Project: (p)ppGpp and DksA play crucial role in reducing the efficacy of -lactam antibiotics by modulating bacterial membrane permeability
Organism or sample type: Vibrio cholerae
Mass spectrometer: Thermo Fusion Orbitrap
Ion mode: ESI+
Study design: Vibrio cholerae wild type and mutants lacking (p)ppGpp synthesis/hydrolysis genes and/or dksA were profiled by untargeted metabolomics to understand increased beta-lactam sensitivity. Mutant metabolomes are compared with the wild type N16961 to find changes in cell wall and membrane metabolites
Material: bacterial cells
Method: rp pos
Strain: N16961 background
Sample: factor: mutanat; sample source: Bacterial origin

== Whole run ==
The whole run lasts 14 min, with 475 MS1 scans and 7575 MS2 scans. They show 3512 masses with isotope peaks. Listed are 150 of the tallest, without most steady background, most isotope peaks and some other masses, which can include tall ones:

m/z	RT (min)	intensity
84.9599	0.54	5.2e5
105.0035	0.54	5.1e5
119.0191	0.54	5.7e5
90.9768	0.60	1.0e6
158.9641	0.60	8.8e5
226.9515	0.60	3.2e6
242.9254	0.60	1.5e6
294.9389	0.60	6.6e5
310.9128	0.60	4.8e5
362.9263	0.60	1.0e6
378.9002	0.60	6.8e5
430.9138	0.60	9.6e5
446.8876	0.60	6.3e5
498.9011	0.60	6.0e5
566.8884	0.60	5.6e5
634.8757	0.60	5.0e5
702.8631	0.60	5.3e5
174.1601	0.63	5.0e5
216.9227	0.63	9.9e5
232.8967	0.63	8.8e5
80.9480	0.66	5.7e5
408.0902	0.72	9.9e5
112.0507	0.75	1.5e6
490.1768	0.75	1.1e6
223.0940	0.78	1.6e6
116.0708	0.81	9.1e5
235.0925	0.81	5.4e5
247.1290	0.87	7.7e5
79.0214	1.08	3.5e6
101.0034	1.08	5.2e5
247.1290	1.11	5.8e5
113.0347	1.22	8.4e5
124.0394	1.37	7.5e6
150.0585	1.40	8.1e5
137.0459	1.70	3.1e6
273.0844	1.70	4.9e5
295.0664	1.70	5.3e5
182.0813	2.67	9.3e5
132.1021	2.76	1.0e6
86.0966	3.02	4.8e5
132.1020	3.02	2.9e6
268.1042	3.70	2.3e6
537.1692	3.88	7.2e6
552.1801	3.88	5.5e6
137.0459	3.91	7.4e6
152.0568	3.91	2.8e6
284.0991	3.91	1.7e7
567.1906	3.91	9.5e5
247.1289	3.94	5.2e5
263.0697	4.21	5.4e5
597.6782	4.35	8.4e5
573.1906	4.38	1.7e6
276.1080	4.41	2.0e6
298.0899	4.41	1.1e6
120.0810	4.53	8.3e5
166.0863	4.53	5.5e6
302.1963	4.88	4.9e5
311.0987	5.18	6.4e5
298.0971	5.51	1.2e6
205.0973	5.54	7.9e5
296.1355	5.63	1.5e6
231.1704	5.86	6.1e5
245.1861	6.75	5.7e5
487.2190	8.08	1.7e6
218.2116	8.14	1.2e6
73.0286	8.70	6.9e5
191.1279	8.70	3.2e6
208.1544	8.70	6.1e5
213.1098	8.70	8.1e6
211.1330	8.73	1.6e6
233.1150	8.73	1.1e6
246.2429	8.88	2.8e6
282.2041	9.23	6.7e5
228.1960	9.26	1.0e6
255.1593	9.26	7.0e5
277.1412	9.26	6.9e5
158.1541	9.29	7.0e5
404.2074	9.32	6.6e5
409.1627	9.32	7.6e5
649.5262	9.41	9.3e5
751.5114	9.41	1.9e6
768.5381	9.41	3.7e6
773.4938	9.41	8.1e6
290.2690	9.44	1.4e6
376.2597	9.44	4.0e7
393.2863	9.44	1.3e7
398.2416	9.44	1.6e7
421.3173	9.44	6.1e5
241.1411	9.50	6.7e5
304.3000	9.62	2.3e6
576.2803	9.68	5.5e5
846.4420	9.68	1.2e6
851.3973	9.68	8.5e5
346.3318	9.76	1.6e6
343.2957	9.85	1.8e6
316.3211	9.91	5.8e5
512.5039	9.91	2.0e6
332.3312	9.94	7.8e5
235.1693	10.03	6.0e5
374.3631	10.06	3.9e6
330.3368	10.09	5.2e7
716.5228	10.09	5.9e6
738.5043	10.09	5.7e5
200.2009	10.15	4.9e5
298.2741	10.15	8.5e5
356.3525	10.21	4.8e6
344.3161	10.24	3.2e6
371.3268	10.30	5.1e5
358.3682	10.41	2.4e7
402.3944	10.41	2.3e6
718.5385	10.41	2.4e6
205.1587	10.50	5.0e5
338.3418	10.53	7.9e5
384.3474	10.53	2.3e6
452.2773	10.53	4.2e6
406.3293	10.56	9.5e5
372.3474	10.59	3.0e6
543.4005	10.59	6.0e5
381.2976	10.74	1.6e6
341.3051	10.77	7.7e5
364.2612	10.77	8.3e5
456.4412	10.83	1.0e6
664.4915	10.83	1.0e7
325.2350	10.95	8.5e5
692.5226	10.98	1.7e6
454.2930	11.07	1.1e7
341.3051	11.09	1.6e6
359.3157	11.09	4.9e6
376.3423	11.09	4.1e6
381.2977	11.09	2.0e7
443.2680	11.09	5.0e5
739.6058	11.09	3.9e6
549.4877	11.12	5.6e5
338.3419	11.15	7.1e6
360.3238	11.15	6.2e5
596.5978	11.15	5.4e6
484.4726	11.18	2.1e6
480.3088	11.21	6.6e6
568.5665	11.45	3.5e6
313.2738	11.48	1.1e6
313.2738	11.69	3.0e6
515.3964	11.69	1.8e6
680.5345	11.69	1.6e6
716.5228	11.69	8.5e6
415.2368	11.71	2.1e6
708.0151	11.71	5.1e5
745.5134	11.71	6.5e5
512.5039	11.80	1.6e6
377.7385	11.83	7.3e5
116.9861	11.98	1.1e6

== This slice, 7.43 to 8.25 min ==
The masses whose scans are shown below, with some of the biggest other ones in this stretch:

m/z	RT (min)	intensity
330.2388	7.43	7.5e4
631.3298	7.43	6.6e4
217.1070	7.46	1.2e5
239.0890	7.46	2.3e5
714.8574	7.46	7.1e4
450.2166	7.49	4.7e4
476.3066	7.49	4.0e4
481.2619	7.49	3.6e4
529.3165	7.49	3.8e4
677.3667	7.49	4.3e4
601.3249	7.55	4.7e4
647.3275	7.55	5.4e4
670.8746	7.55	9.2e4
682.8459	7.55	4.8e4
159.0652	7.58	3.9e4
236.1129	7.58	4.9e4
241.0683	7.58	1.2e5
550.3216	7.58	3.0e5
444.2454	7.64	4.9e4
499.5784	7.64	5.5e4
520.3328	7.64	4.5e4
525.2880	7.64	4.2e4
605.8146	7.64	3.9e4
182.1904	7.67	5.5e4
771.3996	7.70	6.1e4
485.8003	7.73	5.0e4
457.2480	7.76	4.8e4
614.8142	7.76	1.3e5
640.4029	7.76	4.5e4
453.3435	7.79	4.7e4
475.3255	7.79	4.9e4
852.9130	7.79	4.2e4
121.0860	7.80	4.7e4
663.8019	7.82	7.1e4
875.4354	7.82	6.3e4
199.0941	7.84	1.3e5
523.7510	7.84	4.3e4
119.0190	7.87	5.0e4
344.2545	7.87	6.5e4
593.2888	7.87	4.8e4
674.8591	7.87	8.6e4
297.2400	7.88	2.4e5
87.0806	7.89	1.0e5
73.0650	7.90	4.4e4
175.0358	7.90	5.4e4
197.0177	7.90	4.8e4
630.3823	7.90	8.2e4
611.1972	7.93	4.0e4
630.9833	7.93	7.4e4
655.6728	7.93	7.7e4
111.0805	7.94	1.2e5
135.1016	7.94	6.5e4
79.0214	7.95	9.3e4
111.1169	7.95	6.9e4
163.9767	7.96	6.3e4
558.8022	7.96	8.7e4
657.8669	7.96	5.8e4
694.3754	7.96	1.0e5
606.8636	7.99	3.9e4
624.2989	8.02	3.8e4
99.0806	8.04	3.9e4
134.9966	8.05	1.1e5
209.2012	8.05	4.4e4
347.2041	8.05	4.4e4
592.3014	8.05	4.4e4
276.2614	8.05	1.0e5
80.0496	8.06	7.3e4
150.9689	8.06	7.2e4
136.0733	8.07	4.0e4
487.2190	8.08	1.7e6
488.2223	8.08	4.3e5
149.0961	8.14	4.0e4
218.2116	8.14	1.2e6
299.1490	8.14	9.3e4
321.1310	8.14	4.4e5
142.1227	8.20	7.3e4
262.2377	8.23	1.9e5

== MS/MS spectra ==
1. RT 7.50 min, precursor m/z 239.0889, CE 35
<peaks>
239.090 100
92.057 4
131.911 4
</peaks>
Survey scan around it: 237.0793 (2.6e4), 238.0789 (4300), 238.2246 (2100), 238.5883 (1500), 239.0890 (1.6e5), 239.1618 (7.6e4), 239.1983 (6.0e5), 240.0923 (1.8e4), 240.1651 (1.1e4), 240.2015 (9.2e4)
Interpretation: Composition C10H16NaO5+; not identified further. Another ion of the same compound would help confirm this. The spectrum may be mixed.

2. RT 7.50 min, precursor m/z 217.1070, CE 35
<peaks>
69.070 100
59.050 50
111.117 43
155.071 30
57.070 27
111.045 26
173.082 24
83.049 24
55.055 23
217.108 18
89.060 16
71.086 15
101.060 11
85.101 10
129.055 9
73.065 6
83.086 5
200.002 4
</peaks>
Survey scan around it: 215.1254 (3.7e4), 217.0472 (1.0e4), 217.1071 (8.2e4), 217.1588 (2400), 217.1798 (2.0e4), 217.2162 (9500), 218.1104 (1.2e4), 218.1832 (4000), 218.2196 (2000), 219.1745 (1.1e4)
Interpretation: Likely formula C10H16O5 ([M+H]+, ion C10H17O5+). This scan alone may not settle the call. (p = 0.82).
Peak assignments: 217.108 = precursor | 173.082 = C8H13O4+ | 155.071 = C8H11O3+ | 129.055 = C6H9O3+ | 111.117 = C8H15+ | 111.045 = C6H7O2+ | 101.060 = C5H9O2+ | 89.060 = C4H9O2+ | 85.101 = C6H13+ | 83.086 = C6H11+ | 83.049 = C5H7O+ | 73.065 = C4H9O+ | 71.086 = C5H11+ | 69.070 = C5H9+ | 59.050 = C3H7O+ | 57.070 = C4H9+ | 55.055 = C4H7+
Ranked candidates: 26% Lactone G (AA-DEG), O=C1CCCCC(=O)OCCOCCO1 as [M+H]+ | 8% bis(2-hydroxyethyl) hexanedioate, O=C(CCCCC(=O)OCCO)OCCO as [M+H-H2O]+ | 3% 6-[2-(2-hydroxyethoxy)ethoxy]-6-oxohexanoic acid, O=C(O)CCCCC(=O)OCCOCCO as [M+H-H2O]+ | 63% none of these

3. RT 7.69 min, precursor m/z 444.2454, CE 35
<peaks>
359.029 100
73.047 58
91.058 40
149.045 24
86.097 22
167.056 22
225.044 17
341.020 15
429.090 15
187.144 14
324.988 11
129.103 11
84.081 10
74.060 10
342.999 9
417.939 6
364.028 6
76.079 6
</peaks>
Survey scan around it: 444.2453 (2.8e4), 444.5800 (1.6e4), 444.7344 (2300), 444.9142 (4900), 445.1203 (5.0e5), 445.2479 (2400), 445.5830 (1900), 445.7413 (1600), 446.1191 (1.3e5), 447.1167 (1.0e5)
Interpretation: Likely siloxane background ion. (p = 0.95)

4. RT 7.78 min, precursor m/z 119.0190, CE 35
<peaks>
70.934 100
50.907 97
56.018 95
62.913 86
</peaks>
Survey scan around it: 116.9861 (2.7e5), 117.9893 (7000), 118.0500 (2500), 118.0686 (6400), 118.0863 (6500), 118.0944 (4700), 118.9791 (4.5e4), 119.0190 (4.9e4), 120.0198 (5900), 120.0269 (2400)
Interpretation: Likely inorganic or metal-containing ion. (p = 0.65) The spectrum may be mixed.

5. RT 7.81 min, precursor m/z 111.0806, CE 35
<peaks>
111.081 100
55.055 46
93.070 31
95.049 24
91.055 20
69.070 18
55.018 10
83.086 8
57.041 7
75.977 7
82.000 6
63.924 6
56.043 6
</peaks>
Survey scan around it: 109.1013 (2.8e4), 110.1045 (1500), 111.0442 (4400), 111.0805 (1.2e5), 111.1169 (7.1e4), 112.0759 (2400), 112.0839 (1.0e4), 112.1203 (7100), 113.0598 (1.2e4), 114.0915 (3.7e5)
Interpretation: Likely formula C7H10O ([M+H]+, ion C7H11O+). (p = 0.83).
Peak assignments: 111.081 = precursor | 95.049 = C6H7O+ | 93.070 = C7H9+ | 83.086 = C6H11+ | 69.070 = C5H9+ | 55.055 = C4H7+ | 55.018 = C3H3O+

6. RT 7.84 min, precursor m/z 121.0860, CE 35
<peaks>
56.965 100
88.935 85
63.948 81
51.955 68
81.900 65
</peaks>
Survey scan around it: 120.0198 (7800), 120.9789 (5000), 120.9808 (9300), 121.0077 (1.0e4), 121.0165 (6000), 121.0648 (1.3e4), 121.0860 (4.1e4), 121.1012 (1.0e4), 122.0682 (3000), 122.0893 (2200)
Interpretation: Likely formula C5H12O3 ([M+H]+, ion C5H13O3+). Much of the strong signal is not assigned to this ion. The spectrum may be mixed.

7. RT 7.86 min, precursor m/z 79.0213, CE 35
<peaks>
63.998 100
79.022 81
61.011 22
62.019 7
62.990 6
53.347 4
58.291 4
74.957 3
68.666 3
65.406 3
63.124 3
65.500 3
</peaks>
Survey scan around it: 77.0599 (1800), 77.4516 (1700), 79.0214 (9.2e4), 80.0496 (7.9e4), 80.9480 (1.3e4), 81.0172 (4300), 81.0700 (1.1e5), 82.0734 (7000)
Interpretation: C2H6OS, seen as [M+H]+; assigned to Dimethyl sulfoxide, C[S+](C)[O-]. (p = 0.90).
Peak assignments: 79.022 = precursor | 62.990 = CH3OS+ | 61.011 = C2H5S+
Ranked candidates for C2H6OS [M+H]+: 90% Dimethyl sulfoxide, C[S+](C)[O-] | 10% none of these

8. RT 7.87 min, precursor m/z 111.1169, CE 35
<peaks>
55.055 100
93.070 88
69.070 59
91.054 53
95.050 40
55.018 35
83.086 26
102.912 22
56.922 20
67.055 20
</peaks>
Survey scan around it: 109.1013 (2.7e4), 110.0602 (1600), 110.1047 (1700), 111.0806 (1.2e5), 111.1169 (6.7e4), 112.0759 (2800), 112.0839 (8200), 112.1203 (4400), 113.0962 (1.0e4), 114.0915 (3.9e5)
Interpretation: Composition C8H15+; not identified further. The spectrum may be mixed.

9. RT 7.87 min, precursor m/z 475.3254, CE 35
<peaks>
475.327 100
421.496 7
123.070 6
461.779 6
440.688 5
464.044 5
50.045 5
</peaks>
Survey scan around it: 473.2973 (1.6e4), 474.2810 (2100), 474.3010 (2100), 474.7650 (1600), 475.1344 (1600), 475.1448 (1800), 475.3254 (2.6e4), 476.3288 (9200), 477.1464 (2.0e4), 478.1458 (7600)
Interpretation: Tentative composition C24H44N4NaO4+. Another ion of the same compound would help confirm this.

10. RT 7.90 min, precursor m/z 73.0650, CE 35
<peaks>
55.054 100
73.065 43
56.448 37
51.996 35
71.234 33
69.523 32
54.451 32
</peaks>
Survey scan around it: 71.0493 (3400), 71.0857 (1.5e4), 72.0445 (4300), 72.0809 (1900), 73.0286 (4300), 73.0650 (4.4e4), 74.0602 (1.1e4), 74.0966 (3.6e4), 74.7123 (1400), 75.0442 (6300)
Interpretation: Composition C4H9O+; not identified further.

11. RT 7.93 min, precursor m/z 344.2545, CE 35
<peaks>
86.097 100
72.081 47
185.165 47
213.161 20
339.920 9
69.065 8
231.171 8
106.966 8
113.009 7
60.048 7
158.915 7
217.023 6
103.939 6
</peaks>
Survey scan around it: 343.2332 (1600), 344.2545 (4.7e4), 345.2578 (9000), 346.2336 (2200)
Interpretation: Likely formula C17H33N3O4 ([M+H]+, ion C17H34N3O4+). (p = 0.96).
Peak assignments: 231.171 = C11H23N2O3+ | 213.161 = C11H21N2O2+ | 185.165 = C10H21N2O+ | 86.097 = C5H12N+ | 72.081 = C4H10N+
Ranked candidates for C17H33N3O4 [M+H]+: 6% Val-Ile-Ile, CCC(C)C(NC(=O)C(NC(=O)C(N)C(C)C)C(C)CC)C(=O)O | 4% Val-Ile-Leu, CCC(C)C(NC(=O)C(N)C(C)C)C(=O)NC(CC(C)C)C(=O)O | 3% Val-Leu-Ile, CCC(C)C(NC(=O)C(CC(C)C)NC(=O)C(N)C(C)C)C(=O)O | 87% none of these

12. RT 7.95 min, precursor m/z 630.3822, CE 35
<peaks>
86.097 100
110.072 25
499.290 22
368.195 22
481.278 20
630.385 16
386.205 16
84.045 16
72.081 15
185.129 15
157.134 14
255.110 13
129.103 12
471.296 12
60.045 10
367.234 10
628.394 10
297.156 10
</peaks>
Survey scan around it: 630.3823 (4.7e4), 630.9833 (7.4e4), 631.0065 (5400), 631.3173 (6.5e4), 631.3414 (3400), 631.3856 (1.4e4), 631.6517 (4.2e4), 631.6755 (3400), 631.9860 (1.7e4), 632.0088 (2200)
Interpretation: Tentative composition C28H52N7O9+. This spectrum alone may not be enough to confirm it. (p = 0.66) The spectrum may be mixed.
Peak assignments: 630.385 = precursor | 499.290 = C22H39N6O7+ | 481.278 = C22H37N6O6+ | 386.205 = C16H28N5O6+ | 368.195 = C16H26N5O5+ | 367.234 = C17H35O8+ | 255.110 = C10H15N4O4+ | 185.129 = C9H17N2O2+ | 157.134 = C8H17N2O+ | 129.103 = C6H13N2O+ | 110.072 = C5H8N3+ | 86.097 = C5H12N+ | 84.045 = C4H6NO+ | 72.081 = C4H10N+ | 60.045 = C2H6NO+

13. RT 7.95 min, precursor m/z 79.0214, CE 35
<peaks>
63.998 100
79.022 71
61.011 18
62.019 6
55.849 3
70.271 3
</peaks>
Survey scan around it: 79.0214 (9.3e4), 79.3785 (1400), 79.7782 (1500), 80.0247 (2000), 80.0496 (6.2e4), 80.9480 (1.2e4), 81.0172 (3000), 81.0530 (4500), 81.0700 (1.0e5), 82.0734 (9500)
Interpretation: C2H6OS, seen as [M+H]+; assigned to Dimethyl sulfoxide, C[S+](C)[O-]. (p = 0.90).
Peak assignments: 79.022 = precursor | 61.011 = C2H5S+
Ranked candidates for C2H6OS [M+H]+: 90% Dimethyl sulfoxide, C[S+](C)[O-] | 10% none of these

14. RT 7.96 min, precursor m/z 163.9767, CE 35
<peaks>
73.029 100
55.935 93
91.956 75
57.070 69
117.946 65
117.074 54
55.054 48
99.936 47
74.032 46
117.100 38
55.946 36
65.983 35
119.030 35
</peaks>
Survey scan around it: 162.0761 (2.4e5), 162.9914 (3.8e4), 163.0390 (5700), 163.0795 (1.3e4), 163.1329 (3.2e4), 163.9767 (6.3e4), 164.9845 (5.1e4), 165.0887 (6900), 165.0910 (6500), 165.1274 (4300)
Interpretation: Reads as iron adduct ion (FeC3H8O4+). (p = 0.85)

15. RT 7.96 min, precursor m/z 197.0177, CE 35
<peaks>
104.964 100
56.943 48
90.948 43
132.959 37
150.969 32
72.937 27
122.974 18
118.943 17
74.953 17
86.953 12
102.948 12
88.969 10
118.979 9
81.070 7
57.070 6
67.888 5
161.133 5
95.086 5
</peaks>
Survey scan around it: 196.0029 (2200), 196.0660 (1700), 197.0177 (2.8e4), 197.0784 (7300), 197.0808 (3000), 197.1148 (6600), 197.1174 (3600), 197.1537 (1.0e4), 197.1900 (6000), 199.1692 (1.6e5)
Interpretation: Composition C6H10N2NaS2+; not identified further. Another ion of the same compound would help confirm this. Much of the strong signal is not assigned to this ion. The spectrum may be mixed.

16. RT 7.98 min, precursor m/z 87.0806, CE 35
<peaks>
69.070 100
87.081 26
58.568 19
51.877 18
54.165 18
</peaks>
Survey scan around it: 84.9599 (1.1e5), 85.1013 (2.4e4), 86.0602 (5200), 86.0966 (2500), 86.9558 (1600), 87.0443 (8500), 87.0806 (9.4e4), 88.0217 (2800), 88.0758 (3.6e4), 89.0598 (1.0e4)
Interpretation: Composition C5H11O+; not identified further. This scan alone may not settle the call. (p = 0.97).
Peak assignments: 87.081 = precursor | 69.070 = C5H9+
Ranked candidates for C5H10O [M+H]+: 14% Cyclopentanol, OC1CCCC1 | 6% 2-Methyltetrahydrofuran, CC1CCCO1 | 4% Pentanal, CCCCC=O | 3% Methyl isopropyl ketone, CC(=O)C(C)C | 3% Tetrahydropyran, C1CCOCC1 | 70% none of these

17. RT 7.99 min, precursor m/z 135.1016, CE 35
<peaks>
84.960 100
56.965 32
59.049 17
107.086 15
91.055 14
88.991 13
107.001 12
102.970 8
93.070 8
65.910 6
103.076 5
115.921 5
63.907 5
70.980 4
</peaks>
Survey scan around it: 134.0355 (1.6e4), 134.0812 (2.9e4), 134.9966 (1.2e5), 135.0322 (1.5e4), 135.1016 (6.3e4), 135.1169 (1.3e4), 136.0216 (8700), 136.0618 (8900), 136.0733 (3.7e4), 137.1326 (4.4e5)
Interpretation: Tentative composition C6H15O3+. Much of the strong signal is not assigned to this ion. The spectrum may be mixed.

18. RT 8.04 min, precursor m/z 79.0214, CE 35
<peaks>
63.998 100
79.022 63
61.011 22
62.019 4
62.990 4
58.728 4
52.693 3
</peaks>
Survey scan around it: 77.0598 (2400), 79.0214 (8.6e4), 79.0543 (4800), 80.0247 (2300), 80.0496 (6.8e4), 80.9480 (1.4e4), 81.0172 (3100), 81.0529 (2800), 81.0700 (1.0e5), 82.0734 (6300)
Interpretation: C2H6OS, seen as [M+H]+; assigned to Dimethyl sulfoxide, C[S+](C)[O-]. (p = 0.90).
Peak assignments: 79.022 = precursor | 61.011 = C2H5S+
Ranked candidates for C2H6OS [M+H]+: 90% Dimethyl sulfoxide, C[S+](C)[O-] | 10% none of these

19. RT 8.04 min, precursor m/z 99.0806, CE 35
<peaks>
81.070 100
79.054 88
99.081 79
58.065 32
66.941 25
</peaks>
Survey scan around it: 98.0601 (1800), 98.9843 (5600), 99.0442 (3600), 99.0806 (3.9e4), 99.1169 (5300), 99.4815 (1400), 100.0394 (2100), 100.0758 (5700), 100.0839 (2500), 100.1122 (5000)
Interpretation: Likely formula C6H10O ([M+H]+, ion C6H11O+).

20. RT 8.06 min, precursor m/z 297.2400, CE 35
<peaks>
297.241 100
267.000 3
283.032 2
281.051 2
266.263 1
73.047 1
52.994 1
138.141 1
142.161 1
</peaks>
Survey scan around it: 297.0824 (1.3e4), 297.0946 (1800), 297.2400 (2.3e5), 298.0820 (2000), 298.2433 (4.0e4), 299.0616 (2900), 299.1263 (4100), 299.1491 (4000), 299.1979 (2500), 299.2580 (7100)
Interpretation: Composition C16H34NaO3+; not identified further. Another ion of the same compound would help confirm this.

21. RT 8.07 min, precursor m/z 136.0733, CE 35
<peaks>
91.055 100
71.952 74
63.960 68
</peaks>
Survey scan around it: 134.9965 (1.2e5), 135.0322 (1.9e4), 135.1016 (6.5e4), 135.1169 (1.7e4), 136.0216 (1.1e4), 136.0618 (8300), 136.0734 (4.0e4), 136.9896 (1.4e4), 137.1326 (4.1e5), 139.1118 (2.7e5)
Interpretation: Composition C6H11NNaO+; not identified further. Another ion of the same compound would help confirm this.

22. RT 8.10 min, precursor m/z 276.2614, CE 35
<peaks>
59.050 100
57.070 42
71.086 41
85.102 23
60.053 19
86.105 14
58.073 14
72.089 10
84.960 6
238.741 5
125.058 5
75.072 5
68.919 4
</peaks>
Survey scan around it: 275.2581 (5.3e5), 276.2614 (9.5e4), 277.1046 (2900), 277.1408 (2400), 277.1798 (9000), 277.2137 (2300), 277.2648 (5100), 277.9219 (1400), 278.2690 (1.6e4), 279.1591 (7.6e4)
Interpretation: Likely formula C16H34O3 ([M+H]+, ion C16H35O3+). What was isolated is the M+1 isotope of that ion. (p = 0.92)

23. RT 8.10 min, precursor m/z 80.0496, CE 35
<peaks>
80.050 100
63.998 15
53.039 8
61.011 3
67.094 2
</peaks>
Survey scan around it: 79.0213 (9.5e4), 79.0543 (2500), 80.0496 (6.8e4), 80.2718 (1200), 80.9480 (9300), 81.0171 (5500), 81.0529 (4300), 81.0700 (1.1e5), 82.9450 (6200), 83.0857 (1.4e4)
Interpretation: Tentative composition C5H6N+.

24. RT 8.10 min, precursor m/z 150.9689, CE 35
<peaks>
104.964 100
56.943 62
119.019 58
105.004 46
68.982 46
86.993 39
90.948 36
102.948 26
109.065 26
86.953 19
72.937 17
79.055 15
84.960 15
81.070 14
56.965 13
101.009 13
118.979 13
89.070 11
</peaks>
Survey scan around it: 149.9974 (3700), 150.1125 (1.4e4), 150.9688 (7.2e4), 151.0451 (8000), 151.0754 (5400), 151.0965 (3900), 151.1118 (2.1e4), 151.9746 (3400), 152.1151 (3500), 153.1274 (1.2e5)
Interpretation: Reads as iron adduct ion (FeC2H7O4+). (p = 0.97)

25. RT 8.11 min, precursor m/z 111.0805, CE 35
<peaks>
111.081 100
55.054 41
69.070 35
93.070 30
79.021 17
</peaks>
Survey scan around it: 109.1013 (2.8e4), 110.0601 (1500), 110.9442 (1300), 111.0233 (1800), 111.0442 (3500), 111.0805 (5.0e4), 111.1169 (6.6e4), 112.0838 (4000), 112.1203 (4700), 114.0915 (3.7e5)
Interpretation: Likely formula C7H10O ([M+H]+, ion C7H11O+). (p = 0.71) The spectrum may be mixed.
Peak assignments: 111.081 = precursor | 93.070 = C7H9+ | 69.070 = C5H9+ | 55.054 = C4H7+
Ranked candidates for C7H12O2 [M+H-H2O]+: 16% 5-propyloxolan-2-one, CCCC1CCC(=O)O1 | 84% none of these

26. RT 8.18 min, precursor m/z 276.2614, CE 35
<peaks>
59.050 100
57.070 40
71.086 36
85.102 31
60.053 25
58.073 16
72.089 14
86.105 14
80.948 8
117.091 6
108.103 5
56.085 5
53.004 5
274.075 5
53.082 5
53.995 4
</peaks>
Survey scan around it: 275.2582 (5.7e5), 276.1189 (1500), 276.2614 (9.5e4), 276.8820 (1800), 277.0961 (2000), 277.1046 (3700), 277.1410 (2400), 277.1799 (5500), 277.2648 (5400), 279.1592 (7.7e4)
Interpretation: Likely formula C16H34O3 ([M+H]+, ion C16H35O3+). What was isolated is the M+1 isotope of that ion. (p = 0.92)

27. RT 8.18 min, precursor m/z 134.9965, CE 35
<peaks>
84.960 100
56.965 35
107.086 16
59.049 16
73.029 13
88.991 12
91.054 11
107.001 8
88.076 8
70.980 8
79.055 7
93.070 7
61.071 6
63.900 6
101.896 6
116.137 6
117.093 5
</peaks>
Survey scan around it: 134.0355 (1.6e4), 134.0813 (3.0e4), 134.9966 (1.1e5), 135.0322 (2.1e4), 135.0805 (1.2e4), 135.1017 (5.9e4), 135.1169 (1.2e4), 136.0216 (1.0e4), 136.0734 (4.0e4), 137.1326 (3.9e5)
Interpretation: Likely metal adduct ion. (p = 0.85) The spectrum may be mixed.

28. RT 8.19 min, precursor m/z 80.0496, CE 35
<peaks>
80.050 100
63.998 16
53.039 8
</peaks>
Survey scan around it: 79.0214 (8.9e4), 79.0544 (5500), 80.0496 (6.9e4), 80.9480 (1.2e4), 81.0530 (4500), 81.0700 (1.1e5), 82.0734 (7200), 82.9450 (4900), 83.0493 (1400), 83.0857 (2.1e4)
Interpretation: Tentative composition C5H6N+.

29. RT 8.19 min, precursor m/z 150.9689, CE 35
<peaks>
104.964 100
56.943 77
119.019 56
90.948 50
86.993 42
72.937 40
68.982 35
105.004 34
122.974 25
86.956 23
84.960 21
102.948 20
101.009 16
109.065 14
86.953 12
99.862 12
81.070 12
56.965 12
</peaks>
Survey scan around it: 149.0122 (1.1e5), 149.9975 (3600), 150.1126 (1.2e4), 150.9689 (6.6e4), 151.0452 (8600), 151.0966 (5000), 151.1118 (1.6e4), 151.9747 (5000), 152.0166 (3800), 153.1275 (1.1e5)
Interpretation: Reads as iron adduct ion (FeC2H7O4+). (p = 0.97)

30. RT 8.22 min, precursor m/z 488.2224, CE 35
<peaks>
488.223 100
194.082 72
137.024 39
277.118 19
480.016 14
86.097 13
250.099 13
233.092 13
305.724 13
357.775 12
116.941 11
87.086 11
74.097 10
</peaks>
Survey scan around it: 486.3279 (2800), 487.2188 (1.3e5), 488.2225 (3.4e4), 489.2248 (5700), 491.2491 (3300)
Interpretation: Likely formula C24H30N4O7 ([M+H]+, ion C24H31N4O7+). What was isolated is the M+1 isotope of that ion. (p = 0.90)

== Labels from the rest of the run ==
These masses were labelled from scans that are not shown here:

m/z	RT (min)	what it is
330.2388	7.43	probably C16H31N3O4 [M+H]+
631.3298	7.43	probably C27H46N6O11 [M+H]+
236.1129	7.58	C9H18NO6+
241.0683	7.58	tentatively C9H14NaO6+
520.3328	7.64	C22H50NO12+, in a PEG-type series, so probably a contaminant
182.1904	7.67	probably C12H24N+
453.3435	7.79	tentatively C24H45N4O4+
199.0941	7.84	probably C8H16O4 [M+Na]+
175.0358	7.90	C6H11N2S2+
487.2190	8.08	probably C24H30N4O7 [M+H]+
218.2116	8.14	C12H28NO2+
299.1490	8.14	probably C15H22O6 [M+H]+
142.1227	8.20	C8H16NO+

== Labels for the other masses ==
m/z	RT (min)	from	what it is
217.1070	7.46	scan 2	probably C10H16O5 [M+H]+
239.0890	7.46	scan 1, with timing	probably [M+Na]+ of the molecule that gives 217.1070 (C10H16O5)
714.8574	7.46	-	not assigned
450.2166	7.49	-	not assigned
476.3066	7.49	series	probably a PEG-type polymer or detergent, in a series with steps of C2H4O
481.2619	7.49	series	probably a PEG-type polymer or detergent, in a series with steps of C2H4O
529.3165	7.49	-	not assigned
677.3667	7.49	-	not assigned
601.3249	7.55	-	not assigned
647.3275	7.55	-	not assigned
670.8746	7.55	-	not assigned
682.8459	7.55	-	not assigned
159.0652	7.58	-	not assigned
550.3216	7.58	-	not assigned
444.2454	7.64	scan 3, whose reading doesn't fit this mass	not assigned
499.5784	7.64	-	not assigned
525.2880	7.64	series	probably a PEG-type polymer or detergent, in a series with steps of C2H4O
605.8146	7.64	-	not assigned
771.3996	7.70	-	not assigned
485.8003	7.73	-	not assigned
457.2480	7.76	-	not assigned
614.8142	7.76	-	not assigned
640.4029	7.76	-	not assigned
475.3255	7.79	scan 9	tentatively C24H44N4NaO4+
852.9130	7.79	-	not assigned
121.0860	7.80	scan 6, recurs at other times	probably C5H12O3 [M+H]+ (the spectrum may be mixed) (perhaps background, or a peak's tail)
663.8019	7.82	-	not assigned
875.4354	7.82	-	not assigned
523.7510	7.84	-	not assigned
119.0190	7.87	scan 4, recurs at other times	probably an inorganic or metal-containing ion (perhaps background, or a peak's tail)
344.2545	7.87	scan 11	probably C17H33N3O4 [M+H]+
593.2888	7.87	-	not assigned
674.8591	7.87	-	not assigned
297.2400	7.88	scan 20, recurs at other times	probably C16H34NaO3+ (perhaps background, or a peak's tail)
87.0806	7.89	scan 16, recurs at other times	probably C5H11O+ (perhaps background, or a peak's tail)
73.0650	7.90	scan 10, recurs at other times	probably C4H9O+ (perhaps background, or a peak's tail)
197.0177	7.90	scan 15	probably C6H10N2NaS2+ (the spectrum may be mixed)
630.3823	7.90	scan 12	tentatively C28H52N7O9+ (the spectrum may be mixed)
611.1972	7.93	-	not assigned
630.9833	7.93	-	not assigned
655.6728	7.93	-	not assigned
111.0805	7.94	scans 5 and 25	probably C7H10O [M+H]+
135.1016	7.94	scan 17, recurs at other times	tentatively C6H15O3+ (the spectrum may be mixed) (perhaps background, or a peak's tail)
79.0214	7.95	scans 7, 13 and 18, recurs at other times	Dimethyl sulfoxide, C2H6OS [M+H]+, usually a lab contaminant (perhaps background, or a peak's tail)
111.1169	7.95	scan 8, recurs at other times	probably C8H15+ (the spectrum may be mixed) (perhaps background, or a peak's tail)
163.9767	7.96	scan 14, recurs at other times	probably an iron adduct ion (perhaps background, or a peak's tail)
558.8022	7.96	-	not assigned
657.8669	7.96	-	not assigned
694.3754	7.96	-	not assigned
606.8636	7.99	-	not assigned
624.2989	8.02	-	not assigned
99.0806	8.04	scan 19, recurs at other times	probably C6H10O [M+H]+ (perhaps background, or a peak's tail)
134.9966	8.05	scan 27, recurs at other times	probably a metal adduct ion (perhaps background, or a peak's tail)
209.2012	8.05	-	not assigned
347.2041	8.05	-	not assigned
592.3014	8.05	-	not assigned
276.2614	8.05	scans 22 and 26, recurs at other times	perhaps an isotope peak of C16H35O3+ (perhaps background, or a peak's tail)
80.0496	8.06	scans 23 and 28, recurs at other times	tentatively C5H6N+ (perhaps background, or a peak's tail)
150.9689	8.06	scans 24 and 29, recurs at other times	probably an iron adduct ion (perhaps background, or a peak's tail)
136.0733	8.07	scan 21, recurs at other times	probably C6H11NNaO+ (perhaps background, or a peak's tail)
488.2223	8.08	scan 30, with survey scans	probably an isotope peak of 487.2190
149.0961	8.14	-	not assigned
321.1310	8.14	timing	probably [M+Na]+ of the molecule that gives 299.1490 (C15H22O6)
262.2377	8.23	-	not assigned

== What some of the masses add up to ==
- At 7.46 min, 2 masses probably come from one molecule, C10H16O5: 217.1070 [M+H]+ and 239.0890 [M+Na]+.
- At 8.14 min, 2 masses probably come from one molecule, C15H22O6: 299.1490 [M+H]+ and 321.1310 [M+Na]+.